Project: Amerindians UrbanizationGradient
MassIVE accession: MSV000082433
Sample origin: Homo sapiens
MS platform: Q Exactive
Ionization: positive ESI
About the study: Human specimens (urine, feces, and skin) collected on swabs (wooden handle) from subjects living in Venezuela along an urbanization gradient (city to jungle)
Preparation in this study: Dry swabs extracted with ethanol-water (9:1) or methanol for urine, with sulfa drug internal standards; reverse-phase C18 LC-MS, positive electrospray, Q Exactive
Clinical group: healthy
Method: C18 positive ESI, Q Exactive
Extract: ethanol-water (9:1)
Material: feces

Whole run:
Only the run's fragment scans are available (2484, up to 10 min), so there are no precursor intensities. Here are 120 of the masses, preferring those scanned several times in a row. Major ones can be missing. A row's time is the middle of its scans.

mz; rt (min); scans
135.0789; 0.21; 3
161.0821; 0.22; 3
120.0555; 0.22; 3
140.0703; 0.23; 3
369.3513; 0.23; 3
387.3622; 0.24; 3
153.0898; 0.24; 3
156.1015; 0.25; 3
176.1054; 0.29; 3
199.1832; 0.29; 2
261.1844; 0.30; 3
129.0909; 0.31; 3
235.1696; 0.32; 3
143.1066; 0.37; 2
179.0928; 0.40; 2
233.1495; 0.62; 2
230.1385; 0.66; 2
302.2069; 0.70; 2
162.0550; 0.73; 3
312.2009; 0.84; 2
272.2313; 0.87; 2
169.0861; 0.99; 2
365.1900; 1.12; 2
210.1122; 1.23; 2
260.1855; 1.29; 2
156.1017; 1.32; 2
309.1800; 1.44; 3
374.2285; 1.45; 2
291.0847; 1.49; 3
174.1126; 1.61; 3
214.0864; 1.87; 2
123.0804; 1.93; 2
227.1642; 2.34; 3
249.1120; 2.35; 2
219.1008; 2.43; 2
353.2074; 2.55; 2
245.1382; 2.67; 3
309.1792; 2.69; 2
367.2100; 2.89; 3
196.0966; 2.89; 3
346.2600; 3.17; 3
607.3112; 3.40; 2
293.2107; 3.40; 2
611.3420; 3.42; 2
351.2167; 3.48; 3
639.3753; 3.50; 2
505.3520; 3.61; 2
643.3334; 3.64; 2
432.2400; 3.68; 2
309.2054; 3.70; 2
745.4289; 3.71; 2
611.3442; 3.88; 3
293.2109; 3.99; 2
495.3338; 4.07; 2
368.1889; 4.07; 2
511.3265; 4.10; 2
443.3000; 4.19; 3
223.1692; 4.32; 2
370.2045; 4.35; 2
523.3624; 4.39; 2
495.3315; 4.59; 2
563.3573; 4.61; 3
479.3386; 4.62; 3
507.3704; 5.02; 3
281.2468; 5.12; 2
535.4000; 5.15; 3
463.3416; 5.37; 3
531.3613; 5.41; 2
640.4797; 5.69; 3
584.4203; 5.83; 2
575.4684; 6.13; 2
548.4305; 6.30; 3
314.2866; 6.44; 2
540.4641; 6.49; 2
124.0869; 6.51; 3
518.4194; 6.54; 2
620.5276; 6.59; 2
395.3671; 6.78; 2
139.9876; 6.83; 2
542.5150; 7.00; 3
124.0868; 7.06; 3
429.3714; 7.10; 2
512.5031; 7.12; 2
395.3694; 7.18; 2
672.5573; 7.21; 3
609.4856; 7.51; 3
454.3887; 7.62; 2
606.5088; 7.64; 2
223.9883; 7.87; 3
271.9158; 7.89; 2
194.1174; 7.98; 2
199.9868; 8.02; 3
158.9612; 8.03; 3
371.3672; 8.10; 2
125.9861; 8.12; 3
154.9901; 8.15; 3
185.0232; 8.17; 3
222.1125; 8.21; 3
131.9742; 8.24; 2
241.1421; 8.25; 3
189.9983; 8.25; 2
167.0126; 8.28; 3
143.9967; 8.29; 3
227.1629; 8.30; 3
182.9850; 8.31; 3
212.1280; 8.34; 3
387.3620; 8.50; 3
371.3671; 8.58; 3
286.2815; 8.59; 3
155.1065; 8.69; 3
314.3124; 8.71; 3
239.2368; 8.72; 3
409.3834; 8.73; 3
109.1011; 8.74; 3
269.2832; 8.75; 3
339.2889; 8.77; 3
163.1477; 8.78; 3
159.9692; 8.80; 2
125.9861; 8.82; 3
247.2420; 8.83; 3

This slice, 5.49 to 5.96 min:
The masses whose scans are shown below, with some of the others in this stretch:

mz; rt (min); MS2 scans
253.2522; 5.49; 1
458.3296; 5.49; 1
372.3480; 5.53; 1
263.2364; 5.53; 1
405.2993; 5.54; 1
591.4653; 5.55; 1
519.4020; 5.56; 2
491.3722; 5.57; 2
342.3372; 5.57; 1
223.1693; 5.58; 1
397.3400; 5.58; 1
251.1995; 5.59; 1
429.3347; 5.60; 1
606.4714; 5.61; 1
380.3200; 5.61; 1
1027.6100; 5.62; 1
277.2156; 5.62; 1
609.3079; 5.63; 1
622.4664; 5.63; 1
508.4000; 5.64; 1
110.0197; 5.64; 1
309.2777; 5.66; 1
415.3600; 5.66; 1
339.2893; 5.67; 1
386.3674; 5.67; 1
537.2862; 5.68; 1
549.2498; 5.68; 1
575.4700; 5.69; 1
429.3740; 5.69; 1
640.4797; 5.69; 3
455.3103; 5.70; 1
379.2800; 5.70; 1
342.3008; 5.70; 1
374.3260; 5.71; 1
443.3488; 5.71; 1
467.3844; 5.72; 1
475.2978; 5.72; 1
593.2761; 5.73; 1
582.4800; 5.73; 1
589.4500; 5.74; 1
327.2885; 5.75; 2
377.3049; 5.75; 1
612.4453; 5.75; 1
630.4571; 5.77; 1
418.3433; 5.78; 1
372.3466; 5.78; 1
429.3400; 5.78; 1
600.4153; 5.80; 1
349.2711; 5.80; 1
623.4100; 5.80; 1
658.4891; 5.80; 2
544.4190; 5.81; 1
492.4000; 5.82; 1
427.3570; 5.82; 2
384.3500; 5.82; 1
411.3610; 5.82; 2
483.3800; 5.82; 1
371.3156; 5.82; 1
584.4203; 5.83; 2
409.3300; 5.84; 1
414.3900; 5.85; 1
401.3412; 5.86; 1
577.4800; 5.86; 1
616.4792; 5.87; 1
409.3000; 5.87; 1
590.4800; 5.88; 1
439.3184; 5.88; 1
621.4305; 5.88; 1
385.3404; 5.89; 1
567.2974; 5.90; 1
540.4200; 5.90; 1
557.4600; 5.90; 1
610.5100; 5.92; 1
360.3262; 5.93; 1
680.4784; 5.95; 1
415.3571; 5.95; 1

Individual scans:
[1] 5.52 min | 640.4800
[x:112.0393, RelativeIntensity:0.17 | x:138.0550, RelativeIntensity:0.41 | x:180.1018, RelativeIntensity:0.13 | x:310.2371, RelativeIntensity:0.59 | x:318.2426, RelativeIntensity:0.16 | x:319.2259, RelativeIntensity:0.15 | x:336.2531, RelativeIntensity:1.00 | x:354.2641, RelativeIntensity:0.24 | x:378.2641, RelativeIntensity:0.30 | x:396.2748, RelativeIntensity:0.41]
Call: Low-mass fragments fit 112.0393 C5H6NO2+. No confident formula. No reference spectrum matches.

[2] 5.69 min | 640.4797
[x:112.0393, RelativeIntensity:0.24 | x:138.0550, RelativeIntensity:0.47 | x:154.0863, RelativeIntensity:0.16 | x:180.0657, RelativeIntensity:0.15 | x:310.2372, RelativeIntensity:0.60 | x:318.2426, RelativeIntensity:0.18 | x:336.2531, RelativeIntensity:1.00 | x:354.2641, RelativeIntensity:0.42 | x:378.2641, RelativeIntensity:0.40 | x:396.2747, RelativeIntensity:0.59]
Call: Low-mass fragments fit 112.0393 C5H6NO2+. Formula candidates: C36H66NO8+ 0.35. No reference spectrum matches.

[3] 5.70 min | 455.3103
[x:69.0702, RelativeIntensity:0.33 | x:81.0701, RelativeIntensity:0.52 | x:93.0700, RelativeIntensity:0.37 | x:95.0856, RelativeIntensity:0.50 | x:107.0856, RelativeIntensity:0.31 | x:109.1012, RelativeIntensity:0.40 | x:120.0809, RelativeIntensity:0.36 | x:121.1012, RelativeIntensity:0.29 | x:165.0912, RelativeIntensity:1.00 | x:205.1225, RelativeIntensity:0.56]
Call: Low-mass fragments fit 120.0809 C8H10N+, 109.1012 C8H13+, 107.0856 C8H11+, 95.0856 C7H11+, 93.0700 C7H9+, 81.0701 C6H9+, 69.0702 C5H9+. Possible markers: 120.0809 (phenylalanine immonium). Formula candidates: C24H43N2O6+ 0.21. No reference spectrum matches.

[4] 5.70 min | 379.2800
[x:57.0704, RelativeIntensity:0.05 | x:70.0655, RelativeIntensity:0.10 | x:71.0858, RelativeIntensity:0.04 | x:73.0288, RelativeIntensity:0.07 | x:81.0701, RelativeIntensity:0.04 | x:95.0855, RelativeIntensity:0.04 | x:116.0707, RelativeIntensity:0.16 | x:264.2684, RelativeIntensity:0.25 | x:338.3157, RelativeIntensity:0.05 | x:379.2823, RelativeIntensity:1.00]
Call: Low-mass fragments fit 116.0707 C5H10NO2+, 95.0855 C7H11+, 81.0701 C6H9+, 73.0288 C3H5O2+, 71.0858 C5H11+, 70.0655 C4H8N+, 57.0704 C4H9+. Possible markers: 70.0655 (proline immonium). No confident formula. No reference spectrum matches.

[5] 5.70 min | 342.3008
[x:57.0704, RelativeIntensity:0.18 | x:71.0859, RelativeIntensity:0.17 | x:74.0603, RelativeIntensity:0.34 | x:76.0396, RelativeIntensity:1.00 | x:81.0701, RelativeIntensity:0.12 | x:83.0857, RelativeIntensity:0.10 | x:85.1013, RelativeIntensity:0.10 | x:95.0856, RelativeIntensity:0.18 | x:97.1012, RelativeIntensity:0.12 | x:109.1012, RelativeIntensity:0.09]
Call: Level 2: N-Stearoylglycine | C20H39NO3 | [M+H]+ | CCCCCCCCCCCCCCCCCC(=O)NCC(=O)O The spectrum does not place double bonds or branches.
Peaks: 109.1012 = C8H13+; 97.1012 = C7H13+; 95.0856 = C7H11+; 85.1013 = C6H13+; 83.0857 = C6H11+; 81.0701 = C6H9+; 76.0396 = C2H6NO2+; 74.0603 = C3H8NO+; 71.0859 = C5H11+; 57.0704 = C4H9+

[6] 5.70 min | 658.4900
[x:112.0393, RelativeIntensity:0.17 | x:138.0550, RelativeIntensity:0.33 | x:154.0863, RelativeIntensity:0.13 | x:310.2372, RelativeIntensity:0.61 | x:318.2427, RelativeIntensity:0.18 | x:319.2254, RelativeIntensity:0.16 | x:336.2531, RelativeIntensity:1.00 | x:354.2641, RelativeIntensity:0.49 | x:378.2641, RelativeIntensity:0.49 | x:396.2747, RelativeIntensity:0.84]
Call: Low-mass fragments fit 112.0393 C5H6NO2+. Formula candidates: C36H68NO9+ 0.27. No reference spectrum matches.

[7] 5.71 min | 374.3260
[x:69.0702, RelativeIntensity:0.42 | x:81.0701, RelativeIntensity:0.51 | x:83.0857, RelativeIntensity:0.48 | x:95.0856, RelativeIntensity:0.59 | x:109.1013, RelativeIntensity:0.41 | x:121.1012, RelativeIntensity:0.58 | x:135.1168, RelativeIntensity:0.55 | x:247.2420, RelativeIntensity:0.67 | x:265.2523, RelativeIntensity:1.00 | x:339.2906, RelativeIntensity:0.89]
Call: Ion formula C21H44NO4+; adduct and structure open.
Peaks: 339.2906 = C21H39O3+ (loss of H2O + NH3); 265.2523 = C18H33O+; 247.2420 = C18H31+; 109.1013 = C8H13+; 95.0856 = C7H11+; 83.0857 = C6H11+; 81.0701 = C6H9+; 69.0702 = C5H9+

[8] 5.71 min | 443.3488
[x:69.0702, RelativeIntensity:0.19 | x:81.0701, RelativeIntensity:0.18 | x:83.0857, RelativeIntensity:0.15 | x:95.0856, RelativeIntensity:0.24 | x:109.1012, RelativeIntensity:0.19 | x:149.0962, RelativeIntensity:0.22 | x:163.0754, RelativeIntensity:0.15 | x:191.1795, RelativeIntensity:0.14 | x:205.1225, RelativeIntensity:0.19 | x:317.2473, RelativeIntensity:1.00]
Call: Ion formula C29H47O3+; adduct and structure open.
Peaks: 317.2473 = C21H33O2+; 205.1225 = C13H17O2+; 191.1795 = C14H23+; 163.0754 = C10H11O2+; 149.0962 = C10H13O+; 109.1012 = C8H13+; 95.0856 = C7H11+; 83.0857 = C6H11+; 81.0701 = C6H9+; 69.0702 = C5H9+

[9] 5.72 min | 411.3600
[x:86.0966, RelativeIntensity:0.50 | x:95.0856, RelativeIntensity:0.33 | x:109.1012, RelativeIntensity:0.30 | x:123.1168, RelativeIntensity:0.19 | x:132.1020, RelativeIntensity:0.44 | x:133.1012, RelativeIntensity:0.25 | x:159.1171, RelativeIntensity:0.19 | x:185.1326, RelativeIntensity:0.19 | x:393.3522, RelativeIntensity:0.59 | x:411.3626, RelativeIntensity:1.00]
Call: Precursor loses H2O to 393.3522. Low-mass fragments fit 159.1171 C12H15+, 123.1168 C9H15+, 109.1012 C8H13+, 95.0856 C7H11+, 86.0966 C5H12N+. Possible markers: 86.0966 (leucine or isoleucine immonium). No confident formula. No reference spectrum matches.

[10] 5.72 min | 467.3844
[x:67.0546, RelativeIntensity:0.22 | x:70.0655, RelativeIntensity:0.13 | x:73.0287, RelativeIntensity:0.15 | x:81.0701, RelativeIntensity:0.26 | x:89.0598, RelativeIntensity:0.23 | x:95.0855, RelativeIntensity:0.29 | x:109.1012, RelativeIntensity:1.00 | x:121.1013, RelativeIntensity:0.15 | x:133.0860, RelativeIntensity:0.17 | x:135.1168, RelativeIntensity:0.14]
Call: Low-mass fragments fit 109.1012 C8H13+, 95.0855 C7H11+, 89.0598 C4H9O2+, 81.0701 C6H9+, 73.0287 C3H5O2+, 70.0655 C4H8N+, 67.0546 C5H7+. Possible markers: 89.0598 (polyethylene glycol unit). No confident formula. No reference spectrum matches.

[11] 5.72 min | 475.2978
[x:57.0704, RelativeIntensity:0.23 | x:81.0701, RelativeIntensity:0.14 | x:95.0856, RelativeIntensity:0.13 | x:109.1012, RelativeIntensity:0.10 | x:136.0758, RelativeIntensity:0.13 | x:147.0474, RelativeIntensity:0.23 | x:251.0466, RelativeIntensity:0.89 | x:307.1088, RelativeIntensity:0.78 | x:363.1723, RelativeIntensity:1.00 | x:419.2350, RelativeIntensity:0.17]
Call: Likely formula C28H43O4P ([M+H]+, ion C28H44O4P+). This scan alone may not settle the call.
Peaks: 419.2350 = C24H36O4P+ (loss of C4H8); 363.1723 = C20H28O4P+; 307.1088 = C16H20O4P+; 251.0466 = C12H12O4P+; 109.1012 = C8H13+; 95.0856 = C7H11+; 81.0701 = C6H9+; 57.0704 = C4H9+

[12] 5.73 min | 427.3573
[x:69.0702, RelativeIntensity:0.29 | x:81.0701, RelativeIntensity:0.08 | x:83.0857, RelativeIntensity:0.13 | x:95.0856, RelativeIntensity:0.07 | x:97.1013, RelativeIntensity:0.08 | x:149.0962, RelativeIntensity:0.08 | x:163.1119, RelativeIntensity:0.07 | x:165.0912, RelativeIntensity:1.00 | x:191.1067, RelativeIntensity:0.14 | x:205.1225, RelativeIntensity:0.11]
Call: [M+H]+ of C29H46O2; a weak lead is CC(C)=CCCC(C)=CCCC(C)CCCC1(C)CCc2c(C)c(O)c(C)c(C)c2O1 or something close to it. Class: Prenol lipids.
Structure candidates for C29H46O2 [M+H]+, most likely first: CC(C)=CCCC(C)=CCCC(C)CCCC1(C)CCc2c(C)c(O)c(C)c(C)c2O1, p=0.48; something else, p=0.52
Peaks: 205.1225 = C13H17O2+; 191.1067 = C12H15O2+; 165.0912 = C10H13O2+; 163.1119 = C11H15O+; 149.0962 = C10H13O+; 97.1013 = C7H13+; 95.0856 = C7H11+; 83.0857 = C6H11+; 81.0701 = C6H9+; 69.0702 = C5H9+

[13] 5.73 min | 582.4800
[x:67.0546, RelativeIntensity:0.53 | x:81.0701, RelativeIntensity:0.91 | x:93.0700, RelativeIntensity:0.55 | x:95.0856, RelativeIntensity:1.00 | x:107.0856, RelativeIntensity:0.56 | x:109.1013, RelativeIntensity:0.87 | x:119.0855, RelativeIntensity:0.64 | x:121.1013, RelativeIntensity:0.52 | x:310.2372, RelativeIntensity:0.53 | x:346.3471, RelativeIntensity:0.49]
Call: Low-mass fragments fit 119.0855 C9H11+, 109.1013 C8H13+, 107.0856 C8H11+, 95.0856 C7H11+, 93.0700 C7H9+, 81.0701 C6H9+, 67.0546 C5H7+. No confident formula. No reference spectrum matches.

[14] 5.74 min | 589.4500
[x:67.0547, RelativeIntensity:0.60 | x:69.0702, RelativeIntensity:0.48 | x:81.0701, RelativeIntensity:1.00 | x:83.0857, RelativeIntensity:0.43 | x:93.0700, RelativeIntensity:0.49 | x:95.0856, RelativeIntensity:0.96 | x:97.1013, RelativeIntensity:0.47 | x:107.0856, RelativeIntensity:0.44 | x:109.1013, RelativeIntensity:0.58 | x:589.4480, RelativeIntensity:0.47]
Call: Low-mass fragments fit 109.1013 C8H13+, 107.0856 C8H11+, 97.1013 C7H13+, 95.0856 C7H11+, 93.0700 C7H9+, 83.0857 C6H11+, 81.0701 C6H9+, 69.0702 C5H9+, 67.0547 C5H7+. No confident formula. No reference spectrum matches.

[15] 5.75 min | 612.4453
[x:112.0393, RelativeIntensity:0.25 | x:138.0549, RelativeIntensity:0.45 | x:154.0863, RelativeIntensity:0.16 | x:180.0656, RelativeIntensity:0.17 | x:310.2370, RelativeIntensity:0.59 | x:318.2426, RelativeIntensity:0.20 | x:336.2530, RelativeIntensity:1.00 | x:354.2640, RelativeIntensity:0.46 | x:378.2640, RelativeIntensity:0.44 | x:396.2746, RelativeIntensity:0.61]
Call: Best ion formula, uncertain: C34H62NO8+.
Peaks: 396.2746 = C22H38NO5+; 378.2640 = C22H36NO4+; 354.2640 = C20H36NO4+; 336.2530 = C20H34NO3+; 318.2426 = C20H32NO2+; 310.2370 = C18H32NO3+; 180.0656 = C9H10NO3+; 154.0863 = C8H12NO2+; 138.0549 = C7H8NO2+; 112.0393 = C5H6NO2+

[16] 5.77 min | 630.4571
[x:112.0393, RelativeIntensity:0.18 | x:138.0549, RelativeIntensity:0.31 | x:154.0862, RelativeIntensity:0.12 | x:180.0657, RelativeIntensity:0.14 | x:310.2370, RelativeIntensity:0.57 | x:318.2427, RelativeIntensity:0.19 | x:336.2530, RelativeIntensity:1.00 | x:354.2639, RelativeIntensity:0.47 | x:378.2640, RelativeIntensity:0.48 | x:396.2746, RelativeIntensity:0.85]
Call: Low-mass fragments fit 112.0393 C5H6NO2+. Formula candidates: C34H64NO9+ 0.33. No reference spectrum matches.

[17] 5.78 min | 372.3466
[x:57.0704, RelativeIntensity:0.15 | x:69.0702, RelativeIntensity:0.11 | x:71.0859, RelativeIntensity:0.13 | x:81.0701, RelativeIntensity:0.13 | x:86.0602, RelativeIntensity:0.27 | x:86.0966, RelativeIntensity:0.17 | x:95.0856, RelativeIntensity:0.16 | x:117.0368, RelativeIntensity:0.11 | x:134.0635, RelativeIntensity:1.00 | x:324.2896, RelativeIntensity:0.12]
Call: Best ion formula, uncertain: C22H46NO3+.
Peaks: 324.2896 = C20H38NO2+; 95.0856 = C7H11+; 81.0701 = C6H9+; 71.0859 = C5H11+; 69.0702 = C5H9+; 57.0704 = C4H9+

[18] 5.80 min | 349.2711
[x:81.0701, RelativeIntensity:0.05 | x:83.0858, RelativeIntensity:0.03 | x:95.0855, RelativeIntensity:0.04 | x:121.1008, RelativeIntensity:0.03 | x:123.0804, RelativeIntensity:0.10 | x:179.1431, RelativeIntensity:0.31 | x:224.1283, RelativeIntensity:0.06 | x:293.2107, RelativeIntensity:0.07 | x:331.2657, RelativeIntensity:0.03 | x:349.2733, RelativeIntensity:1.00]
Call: Likely formula C20H38O3 ([M+Na]+, ion C20H38NaO3+). Another ion of the same compound would help confirm this.
Peaks: 349.2733 = C20H38NaO3+ (precursor); 293.2107 = C16H30NaO3+ (loss of C4H8); 179.1431 = C12H19O+; 123.0804 = C8H11O+; 95.0855 = C7H11+; 83.0858 = C6H11+; 81.0701 = C6H9+

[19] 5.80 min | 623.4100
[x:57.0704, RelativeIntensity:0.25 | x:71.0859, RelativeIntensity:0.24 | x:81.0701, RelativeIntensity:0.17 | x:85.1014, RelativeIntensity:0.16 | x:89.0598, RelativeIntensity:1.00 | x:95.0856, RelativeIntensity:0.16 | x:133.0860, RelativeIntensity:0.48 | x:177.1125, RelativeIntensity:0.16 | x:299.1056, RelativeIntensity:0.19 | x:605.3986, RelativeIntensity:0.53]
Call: Precursor loses H2O to 605.3986. Low-mass fragments fit 95.0856 C7H11+, 89.0598 C4H9O2+, 85.1014 C6H13+, 81.0701 C6H9+, 71.0859 C5H11+, 57.0704 C4H9+. Possible markers: 89.0598 (polyethylene glycol unit). Formula candidates: C33H60NaO9+ 0.13. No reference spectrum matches.

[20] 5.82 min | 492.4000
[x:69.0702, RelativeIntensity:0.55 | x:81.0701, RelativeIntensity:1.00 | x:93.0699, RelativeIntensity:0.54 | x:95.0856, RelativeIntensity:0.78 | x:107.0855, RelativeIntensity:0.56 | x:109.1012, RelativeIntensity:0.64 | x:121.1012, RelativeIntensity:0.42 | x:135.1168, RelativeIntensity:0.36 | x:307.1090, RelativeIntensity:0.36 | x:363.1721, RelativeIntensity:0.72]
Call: Low-mass fragments fit 109.1012 C8H13+, 107.0855 C8H11+, 95.0856 C7H11+, 93.0699 C7H9+, 81.0701 C6H9+, 69.0702 C5H9+. No confident formula. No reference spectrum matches.

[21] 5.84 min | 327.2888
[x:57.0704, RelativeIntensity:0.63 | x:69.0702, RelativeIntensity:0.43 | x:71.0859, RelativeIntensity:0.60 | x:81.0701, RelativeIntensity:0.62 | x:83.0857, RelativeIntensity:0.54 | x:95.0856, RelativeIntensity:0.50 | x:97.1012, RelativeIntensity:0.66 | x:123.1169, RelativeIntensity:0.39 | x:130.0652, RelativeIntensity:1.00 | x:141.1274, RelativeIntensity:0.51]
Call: Elutes with scan 18, and the two masses fit one molecule, C20H38O3, as [M+Na]+ there and [M+H]+ here. The ion is then C20H39O3+.
Peaks: 141.1274 = C9H17O+; 123.1169 = C9H15+; 97.1012 = C7H13+; 95.0856 = C7H11+; 83.0857 = C6H11+; 81.0701 = C6H9+; 71.0859 = C5H11+; 69.0702 = C5H9+; 57.0704 = C4H9+

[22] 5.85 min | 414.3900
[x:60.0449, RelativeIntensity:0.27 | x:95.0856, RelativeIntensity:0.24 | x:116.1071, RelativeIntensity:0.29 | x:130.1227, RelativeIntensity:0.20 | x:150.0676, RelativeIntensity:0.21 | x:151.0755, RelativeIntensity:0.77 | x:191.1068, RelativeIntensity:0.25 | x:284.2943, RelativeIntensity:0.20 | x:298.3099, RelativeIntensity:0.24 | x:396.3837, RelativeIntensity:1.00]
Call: Low-mass fragments fit 95.0856 C7H11+, 60.0449 C2H6NO+. No confident formula. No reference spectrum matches.

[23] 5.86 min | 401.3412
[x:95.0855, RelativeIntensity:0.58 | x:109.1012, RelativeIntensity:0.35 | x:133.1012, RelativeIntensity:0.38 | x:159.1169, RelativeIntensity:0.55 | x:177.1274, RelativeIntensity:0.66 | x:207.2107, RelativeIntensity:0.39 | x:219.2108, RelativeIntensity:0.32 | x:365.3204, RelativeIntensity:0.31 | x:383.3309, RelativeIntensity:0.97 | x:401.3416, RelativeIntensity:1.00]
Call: Ion formula C27H45O2+; adduct and structure open.
Peaks: 401.3416 = C27H45O2+ (precursor); 383.3309 = C27H43O+ (loss of H2O); 365.3204 = C27H41+ (loss of 2 H2O); 219.2108 = C16H27+; 207.2107 = C15H27+; 177.1274 = C12H17O+; 159.1169 = C12H15+; 109.1012 = C8H13+; 95.0855 = C7H11+

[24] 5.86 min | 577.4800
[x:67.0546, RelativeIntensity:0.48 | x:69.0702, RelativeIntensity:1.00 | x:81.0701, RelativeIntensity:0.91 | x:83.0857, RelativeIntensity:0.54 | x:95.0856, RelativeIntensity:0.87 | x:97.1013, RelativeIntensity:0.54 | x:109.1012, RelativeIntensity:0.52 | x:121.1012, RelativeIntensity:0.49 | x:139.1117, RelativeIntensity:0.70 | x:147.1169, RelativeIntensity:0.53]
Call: Formula candidates: C36H65O5+ 0.80; C31H65N2O7+ 0.14. Top candidate: [M+H]+ of C36H64O5. Under C36H65O5+: assigned ions: 147.1169 C11H15+, 139.1117 C9H15O+, 109.1012 C8H13+, 97.1013 C7H13+, 95.0856 C7H11+, 83.0857 C6H11+, 81.0701 C6H9+, 69.0702 C5H9+, 67.0546 C5H7+. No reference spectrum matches.

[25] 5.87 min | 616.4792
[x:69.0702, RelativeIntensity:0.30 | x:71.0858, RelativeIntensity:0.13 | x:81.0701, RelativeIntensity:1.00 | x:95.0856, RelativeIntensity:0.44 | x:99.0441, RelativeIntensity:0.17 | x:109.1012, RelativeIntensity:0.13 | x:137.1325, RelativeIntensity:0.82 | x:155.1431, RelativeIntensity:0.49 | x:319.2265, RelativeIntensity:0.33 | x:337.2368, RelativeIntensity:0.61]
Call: Low-mass fragments fit 137.1325 C10H17+, 109.1012 C8H13+, 95.0856 C7H11+, 81.0701 C6H9+, 71.0858 C5H11+, 69.0702 C5H9+. Formula candidates: C34H66NO8+ 0.32. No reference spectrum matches.

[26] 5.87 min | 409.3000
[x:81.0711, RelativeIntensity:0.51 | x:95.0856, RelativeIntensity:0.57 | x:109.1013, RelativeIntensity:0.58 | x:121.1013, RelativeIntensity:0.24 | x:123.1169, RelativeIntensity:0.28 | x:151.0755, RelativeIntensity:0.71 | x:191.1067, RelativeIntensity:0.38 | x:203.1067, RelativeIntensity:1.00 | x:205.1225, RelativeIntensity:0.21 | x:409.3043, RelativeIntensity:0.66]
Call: Low-mass fragments fit 123.1169 C9H15+, 109.1013 C8H13+, 95.0856 C7H11+, 81.0711 C6H9+. No confident formula. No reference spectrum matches.

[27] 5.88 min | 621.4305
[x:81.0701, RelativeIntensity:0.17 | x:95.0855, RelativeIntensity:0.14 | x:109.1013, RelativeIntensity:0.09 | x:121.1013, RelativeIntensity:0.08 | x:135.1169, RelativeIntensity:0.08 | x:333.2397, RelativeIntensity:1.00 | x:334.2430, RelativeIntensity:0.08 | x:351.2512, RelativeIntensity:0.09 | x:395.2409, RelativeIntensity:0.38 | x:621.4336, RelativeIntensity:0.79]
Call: Low-mass fragments fit 109.1013 C8H13+, 95.0855 C7H11+, 81.0701 C6H9+. No confident formula. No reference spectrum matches.

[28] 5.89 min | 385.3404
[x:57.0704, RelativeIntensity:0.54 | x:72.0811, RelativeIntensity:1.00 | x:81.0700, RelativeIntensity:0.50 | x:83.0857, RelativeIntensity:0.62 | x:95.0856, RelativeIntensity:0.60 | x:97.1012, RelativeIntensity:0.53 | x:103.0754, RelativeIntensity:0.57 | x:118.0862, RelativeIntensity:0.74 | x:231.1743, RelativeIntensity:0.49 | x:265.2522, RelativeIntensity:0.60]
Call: Low-mass fragments fit 118.0862 C5H12NO2+, 97.1012 C7H13+, 95.0856 C7H11+, 83.0857 C6H11+, 81.0700 C6H9+, 72.0811 C4H10N+, 57.0704 C4H9+. Formula candidates: C22H45N2O3+ 0.18. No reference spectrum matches. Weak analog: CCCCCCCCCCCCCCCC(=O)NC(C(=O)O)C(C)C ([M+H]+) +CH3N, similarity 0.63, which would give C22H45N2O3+.

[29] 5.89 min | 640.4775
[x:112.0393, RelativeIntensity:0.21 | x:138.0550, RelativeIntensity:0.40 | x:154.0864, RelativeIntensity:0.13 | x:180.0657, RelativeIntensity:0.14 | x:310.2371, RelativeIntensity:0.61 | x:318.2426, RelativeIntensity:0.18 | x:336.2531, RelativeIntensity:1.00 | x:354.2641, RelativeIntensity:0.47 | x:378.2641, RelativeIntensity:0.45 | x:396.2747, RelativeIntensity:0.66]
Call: Best ion formula, uncertain: C36H66NO8+. Another ion of the same compound would help confirm this.
Peaks: 396.2747 = C22H38NO5+; 378.2641 = C22H36NO4+; 354.2641 = C20H36NO4+; 336.2531 = C20H34NO3+; 318.2426 = C20H32NO2+; 310.2371 = C18H32NO3+; 180.0657 = C9H10NO3+; 154.0864 = C8H12NO2+; 138.0550 = C7H8NO2+; 112.0393 = C5H6NO2+

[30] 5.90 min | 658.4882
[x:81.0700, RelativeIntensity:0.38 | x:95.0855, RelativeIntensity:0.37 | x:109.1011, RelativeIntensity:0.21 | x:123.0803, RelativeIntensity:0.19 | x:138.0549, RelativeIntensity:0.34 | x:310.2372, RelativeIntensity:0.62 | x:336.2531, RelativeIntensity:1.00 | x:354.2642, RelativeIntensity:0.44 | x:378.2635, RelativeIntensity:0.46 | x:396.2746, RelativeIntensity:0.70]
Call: Ion formula C36H68NO9+; adduct and structure open. This scan alone may not settle the call.
Peaks: 396.2746 = C22H38NO5+; 354.2642 = C20H36NO4+; 336.2531 = C20H34NO3+; 310.2372 = C18H32NO3+; 123.0803 = C8H11O+; 109.1011 = C8H13+; 95.0855 = C7H11+; 81.0700 = C6H9+

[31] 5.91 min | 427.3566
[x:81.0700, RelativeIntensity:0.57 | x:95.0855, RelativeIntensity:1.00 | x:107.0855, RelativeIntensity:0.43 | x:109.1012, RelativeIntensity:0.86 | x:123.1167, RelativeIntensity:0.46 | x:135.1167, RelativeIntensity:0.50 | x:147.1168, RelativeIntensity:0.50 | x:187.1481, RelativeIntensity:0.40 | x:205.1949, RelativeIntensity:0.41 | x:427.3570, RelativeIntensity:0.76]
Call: Ion formula C29H47O2+; adduct and structure open.
Peaks: 427.3570 = C29H47O2+ (precursor); 205.1949 = C15H25+; 187.1481 = C14H19+; 147.1168 = C11H15+; 123.1167 = C9H15+; 109.1012 = C8H13+; 107.0855 = C8H11+; 95.0855 = C7H11+; 81.0700 = C6H9+

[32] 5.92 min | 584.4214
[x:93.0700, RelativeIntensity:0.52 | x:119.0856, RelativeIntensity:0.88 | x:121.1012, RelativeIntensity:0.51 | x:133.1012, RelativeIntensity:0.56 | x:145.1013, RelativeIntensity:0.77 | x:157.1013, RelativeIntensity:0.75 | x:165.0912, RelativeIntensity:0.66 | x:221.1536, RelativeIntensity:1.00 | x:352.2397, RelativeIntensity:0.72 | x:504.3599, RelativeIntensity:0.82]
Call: Low-mass fragments fit 157.1013 C12H13+, 145.1013 C11H13+, 119.0856 C9H11+, 93.0700 C7H9+. No confident formula. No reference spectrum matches.

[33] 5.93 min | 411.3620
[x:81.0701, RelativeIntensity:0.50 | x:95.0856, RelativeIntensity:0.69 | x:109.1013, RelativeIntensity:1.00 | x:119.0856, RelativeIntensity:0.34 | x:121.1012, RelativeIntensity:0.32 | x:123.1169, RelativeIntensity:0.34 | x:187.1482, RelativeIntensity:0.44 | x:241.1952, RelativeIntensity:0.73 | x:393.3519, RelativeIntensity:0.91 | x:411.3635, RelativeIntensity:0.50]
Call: Ion formula C29H47O+; adduct and structure open. This scan alone may not settle the call.
Peaks: 411.3635 = C29H47O+ (precursor); 393.3519 = C29H45+ (loss of H2O); 241.1952 = C18H25+; 187.1482 = C14H19+; 123.1169 = C9H15+; 119.0856 = C9H11+; 109.1013 = C8H13+; 95.0856 = C7H11+; 81.0701 = C6H9+

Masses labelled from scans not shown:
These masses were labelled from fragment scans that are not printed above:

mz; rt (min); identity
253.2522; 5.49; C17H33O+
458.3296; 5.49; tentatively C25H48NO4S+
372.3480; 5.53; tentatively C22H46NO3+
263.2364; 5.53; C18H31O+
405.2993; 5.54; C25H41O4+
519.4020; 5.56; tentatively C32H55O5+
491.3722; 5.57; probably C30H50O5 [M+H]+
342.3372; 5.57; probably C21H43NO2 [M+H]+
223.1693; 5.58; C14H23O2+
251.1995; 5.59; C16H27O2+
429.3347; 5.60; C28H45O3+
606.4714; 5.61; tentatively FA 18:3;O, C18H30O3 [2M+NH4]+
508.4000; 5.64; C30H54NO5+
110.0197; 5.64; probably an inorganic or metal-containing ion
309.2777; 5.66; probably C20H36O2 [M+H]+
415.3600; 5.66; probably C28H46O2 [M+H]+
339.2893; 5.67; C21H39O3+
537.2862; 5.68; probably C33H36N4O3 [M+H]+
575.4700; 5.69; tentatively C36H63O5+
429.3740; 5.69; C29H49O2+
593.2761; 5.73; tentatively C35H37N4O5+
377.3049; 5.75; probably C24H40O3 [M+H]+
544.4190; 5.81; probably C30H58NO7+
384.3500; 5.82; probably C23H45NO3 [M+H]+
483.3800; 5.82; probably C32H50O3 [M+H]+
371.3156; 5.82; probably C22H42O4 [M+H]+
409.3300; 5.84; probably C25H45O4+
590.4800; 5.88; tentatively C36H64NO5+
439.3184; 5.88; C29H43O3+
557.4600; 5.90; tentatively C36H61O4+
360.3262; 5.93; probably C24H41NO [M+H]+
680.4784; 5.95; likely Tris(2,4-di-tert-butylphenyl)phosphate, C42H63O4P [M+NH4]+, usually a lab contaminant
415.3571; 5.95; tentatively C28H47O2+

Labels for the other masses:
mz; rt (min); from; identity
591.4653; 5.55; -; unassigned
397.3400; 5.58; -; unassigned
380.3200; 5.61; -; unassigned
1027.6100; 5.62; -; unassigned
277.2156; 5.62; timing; probably [M+H-H2O]+ of the molecule that gives 606.4714 (tentatively FA 18:3;O)
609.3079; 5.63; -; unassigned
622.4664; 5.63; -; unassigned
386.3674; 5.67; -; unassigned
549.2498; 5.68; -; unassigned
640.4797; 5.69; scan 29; tentatively C36H66NO8+
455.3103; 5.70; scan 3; unassigned
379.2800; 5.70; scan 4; unassigned
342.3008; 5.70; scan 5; putatively N-Stearoylglycine or an isomer, C20H39NO3 [M+H]+
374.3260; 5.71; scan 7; C21H44NO4+
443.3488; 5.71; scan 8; C29H47O3+
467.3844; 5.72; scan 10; unassigned
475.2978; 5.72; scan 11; probably C28H43O4P [M+H]+
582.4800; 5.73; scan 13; unassigned
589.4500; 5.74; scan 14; unassigned
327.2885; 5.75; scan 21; probably C20H38O3 [M+H]+
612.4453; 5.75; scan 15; tentatively C34H62NO8+
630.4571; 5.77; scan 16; unassigned
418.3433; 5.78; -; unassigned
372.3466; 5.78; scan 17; tentatively C22H46NO3+
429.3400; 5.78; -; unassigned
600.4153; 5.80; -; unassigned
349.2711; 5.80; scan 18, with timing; probably [M+Na]+ of the molecule that gives 327.2885 (C20H38O3)
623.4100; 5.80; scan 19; unassigned
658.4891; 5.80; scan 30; probably C36H68NO9+
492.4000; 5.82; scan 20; unassigned
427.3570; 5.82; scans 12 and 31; tentatively CC(C)=CCCC(C)=CCCC(C)CCCC1(C)CCc2c(C)c(O)c(C)c(C)c2O1 or an isomer, C29H46O2 [M+H]+
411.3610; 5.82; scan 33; probably C29H47O+
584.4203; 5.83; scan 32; unassigned
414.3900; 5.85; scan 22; unassigned
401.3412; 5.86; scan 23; C27H45O2+
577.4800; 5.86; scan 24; unassigned
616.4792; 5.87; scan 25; unassigned
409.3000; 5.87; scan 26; unassigned
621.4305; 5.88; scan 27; unassigned
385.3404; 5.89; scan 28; unassigned
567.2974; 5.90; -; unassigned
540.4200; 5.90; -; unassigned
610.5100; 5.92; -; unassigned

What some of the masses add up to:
- At 5.61 min, 2 masses probably come from one molecule, tentatively FA 18:3;O (C18H30O3): 606.4714 [2M+NH4]+ and 277.2156 [M+H-H2O]+.
- At 5.75 min, 2 masses probably come from one molecule, C20H38O3: 327.2885 [M+H]+ and 349.2711 [M+Na]+.